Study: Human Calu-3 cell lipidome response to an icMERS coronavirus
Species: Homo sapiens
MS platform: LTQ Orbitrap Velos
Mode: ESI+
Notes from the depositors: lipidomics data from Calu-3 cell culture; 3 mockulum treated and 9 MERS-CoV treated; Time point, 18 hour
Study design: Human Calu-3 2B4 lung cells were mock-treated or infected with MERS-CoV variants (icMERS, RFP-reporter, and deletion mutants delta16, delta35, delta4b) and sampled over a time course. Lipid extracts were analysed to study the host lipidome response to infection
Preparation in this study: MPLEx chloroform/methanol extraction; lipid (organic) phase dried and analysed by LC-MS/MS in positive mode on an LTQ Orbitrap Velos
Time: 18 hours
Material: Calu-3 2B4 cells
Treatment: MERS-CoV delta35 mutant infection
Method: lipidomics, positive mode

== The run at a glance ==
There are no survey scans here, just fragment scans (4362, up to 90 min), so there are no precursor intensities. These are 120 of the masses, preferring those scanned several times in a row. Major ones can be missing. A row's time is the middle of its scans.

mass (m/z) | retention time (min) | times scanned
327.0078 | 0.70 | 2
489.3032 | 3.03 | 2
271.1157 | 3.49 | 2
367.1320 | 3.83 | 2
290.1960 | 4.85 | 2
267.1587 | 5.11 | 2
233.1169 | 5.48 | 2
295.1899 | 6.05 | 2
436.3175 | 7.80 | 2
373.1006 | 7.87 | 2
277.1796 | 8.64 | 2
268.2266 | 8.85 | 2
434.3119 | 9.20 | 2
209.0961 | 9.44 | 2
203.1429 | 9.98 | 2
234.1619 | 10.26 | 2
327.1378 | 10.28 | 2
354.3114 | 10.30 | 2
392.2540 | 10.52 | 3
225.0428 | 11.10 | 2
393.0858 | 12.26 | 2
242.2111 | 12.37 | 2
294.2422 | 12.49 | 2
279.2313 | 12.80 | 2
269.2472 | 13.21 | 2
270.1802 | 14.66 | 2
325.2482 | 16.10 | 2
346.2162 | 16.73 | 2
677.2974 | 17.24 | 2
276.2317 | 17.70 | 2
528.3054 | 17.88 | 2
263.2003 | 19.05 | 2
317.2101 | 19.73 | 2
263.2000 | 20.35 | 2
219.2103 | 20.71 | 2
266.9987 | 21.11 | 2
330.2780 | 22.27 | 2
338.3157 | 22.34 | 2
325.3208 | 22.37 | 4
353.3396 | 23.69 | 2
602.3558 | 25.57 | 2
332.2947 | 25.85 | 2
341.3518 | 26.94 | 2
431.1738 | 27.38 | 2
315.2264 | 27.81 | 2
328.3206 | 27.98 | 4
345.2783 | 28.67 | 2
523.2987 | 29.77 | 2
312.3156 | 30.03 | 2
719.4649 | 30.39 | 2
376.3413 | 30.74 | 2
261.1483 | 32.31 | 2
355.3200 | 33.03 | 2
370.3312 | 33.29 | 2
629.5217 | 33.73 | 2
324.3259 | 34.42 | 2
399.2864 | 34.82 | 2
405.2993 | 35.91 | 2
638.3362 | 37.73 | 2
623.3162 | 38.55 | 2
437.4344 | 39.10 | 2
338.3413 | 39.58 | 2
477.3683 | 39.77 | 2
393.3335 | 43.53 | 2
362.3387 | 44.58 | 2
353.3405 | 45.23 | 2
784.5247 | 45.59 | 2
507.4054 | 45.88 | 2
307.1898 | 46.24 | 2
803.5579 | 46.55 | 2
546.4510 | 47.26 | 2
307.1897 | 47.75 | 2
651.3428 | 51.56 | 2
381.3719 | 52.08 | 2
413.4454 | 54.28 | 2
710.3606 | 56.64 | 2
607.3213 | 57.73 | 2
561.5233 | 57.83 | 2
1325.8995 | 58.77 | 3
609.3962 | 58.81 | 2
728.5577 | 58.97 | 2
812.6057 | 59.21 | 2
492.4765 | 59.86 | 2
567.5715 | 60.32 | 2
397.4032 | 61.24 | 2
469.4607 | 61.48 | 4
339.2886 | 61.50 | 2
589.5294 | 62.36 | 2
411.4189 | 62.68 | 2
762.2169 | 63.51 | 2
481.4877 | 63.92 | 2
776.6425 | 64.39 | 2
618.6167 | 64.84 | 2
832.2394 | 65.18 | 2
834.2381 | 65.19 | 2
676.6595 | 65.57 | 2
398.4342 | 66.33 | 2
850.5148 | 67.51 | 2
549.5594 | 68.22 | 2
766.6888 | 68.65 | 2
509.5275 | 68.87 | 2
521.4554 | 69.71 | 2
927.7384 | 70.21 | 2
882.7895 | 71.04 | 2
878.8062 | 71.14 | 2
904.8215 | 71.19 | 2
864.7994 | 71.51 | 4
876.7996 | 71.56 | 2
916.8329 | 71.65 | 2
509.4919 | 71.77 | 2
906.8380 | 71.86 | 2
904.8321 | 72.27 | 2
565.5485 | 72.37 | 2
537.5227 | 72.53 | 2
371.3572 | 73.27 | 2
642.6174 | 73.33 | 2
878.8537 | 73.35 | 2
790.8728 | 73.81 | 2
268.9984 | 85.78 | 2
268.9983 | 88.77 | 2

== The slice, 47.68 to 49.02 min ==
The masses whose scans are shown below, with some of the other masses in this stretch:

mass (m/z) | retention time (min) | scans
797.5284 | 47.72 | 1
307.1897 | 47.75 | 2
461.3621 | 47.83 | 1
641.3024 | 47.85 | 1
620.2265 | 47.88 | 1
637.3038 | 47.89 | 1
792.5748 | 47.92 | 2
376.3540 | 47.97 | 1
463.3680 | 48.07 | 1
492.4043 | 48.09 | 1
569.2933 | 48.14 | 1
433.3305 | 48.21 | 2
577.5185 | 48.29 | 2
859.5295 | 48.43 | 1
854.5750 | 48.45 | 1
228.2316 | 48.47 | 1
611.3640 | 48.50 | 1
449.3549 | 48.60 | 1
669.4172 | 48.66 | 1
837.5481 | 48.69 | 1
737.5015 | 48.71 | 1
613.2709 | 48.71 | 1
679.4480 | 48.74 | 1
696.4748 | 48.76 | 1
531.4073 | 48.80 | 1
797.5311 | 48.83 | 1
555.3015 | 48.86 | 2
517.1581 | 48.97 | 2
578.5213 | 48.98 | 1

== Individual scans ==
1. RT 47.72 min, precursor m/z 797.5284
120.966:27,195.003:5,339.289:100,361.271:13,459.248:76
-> Ion formula probably C42H79NaO10P+.
Annotated peaks: 195.003 C3H9NaO6P+ | 339.289 C21H39O3+ | 361.271 C21H38NaO3+ | 459.248 C21H41NaO7P+

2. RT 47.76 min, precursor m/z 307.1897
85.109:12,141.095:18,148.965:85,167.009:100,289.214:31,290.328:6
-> Ion formula C18H27O4+; adduct and structure open. A better scan would help confirm this. Some main peaks are unassigned, so the spectrum may be mixed.

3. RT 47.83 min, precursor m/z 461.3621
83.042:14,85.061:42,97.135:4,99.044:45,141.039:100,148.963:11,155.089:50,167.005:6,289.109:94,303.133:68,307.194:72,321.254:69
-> Ion formula probably C29H49O4+. This ion alone may not settle the call. Some main peaks are unassigned, so the spectrum may be mixed.

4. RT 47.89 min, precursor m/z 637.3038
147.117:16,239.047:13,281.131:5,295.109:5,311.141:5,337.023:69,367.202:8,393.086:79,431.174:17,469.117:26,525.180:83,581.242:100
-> Ion formula probably C33H51O8P2+.
Structure candidates for C33H50O8P2 [M+H]+, most likely first: CC(C)(C)c1ccc(OP2(=O)OCC3(CO2)COP(=O)(Oc2ccc(C(C)(C)C)cc2C(C)(C)C)OC3)c(C(C)(C)C)c1 0.28 | not listed 0.72
Annotated peaks: 147.117 C11H15+ | 239.047 C11H12O4P+ | 281.131 C15H22O3P+ | 295.109 C15H20O4P+ | 311.141 C16H24O4P+ | 337.023 C11H15O8P2+ | 367.202 C20H32O4P+ | 393.086 C15H23O8P2+ | 431.174 C20H33O6P2+ | 469.117 C21H27O8P2+ | 525.180 C25H35O8P2+ | 581.242 C29H43O8P2+ (C4H8 lost)

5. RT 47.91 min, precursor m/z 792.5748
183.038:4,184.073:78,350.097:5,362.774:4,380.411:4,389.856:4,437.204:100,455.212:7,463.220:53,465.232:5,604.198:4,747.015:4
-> Ion formula probably C42H83NO10P+. A better scan would help confirm this. Some main peaks are unassigned, so the spectrum may be mixed.

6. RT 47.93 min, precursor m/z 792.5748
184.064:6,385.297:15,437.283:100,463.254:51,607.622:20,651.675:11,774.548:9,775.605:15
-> Ion formula probably C42H83NO10P+. A better scan would help confirm this. Some main peaks are unassigned, so the spectrum may be mixed.

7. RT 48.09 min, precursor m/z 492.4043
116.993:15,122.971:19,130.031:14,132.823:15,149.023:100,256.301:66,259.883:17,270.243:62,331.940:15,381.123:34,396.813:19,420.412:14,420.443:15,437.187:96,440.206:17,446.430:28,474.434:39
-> Ion formula probably C30H54NO4+. A better scan would help confirm this.

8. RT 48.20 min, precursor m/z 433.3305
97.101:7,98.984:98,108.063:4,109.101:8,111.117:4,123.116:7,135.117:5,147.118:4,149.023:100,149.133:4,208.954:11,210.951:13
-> Ion formula probably C27H45O4+.

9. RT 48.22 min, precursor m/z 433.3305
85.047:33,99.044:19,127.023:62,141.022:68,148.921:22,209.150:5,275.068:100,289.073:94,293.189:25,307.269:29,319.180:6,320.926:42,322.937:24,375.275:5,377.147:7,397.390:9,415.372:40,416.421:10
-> Ion formula probably C27H45O4+. Some main peaks are unassigned, so the spectrum may be mixed.

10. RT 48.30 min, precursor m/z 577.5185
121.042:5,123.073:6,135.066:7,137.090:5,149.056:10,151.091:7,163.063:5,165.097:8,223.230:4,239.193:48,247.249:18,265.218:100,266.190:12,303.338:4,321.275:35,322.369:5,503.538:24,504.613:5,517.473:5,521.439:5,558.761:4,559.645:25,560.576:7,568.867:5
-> Ion formula C37H69O4+; adduct and structure open. A better scan would help confirm this.

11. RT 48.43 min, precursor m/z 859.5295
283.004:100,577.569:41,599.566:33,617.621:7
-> Ion formula probably C43H81NaO13P+. A better scan would help confirm this.

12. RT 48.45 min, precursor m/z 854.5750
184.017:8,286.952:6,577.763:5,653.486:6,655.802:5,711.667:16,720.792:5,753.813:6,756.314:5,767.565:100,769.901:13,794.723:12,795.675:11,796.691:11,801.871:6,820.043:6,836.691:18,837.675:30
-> Ion formula probably C43H85NO13P+. A better scan would help confirm this.

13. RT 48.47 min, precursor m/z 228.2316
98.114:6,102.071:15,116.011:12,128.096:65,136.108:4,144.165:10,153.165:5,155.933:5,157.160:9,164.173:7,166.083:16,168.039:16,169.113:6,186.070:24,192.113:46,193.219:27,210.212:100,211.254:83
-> Ion formula probably C14H30NO+. A better scan would help confirm this. Some main peaks are unassigned, so the spectrum may be mixed.

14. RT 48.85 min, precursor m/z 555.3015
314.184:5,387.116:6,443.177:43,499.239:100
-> Likely formula C36H43O3P ([M+H]+, ion C36H44O3P+).
Annotated peaks: 443.177 C28H28O3P+ | 499.239 C32H36O3P+ (C4H8 lost)

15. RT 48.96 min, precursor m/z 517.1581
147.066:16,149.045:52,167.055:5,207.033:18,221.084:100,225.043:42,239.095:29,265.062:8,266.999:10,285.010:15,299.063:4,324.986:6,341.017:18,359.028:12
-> Likely siloxane background ion.

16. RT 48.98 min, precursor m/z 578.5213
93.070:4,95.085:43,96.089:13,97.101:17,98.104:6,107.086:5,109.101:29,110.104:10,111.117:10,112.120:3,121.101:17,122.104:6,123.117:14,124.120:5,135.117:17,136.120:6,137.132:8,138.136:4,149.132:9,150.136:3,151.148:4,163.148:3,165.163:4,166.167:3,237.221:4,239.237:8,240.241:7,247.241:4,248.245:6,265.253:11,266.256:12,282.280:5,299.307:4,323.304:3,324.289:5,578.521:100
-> Ion formula probably C37H69O4+.

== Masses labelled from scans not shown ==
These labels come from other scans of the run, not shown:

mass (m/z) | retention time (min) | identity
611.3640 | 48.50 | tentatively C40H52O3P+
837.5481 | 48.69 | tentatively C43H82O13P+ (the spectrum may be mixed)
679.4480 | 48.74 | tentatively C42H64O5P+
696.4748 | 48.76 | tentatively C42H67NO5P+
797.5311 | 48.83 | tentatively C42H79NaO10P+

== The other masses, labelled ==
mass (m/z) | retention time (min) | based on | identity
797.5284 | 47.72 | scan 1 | tentatively C42H79NaO10P+
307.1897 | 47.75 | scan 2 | probably C18H27O4+ (the spectrum may be mixed)
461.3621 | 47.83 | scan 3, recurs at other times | tentatively C29H49O4+ (the spectrum may be mixed) (perhaps background, or a peak's tail)
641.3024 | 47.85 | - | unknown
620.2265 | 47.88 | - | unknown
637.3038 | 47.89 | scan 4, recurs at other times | tentatively C33H51O8P2+ (perhaps background, or a peak's tail)
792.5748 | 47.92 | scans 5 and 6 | tentatively C42H83NO10P+ (the spectrum may be mixed)
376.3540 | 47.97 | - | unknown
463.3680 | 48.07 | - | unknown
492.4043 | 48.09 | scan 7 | tentatively C30H54NO4+
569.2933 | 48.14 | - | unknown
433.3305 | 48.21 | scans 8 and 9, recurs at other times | tentatively C27H45O4+ (perhaps background, or a peak's tail)
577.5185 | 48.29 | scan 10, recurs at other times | probably C37H69O4+ (perhaps background, or a peak's tail)
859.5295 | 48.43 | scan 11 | tentatively C43H81NaO13P+
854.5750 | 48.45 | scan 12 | tentatively C43H85NO13P+
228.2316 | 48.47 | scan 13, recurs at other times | tentatively C14H30NO+ (the spectrum may be mixed) (perhaps background, or a peak's tail)
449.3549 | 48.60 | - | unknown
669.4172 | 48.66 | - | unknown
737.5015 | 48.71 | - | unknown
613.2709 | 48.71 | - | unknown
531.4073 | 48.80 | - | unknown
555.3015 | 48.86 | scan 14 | probably C36H43O3P [M+H]+
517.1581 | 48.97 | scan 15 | probably a siloxane background ion
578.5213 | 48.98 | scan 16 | perhaps an isotope peak of C37H69O4+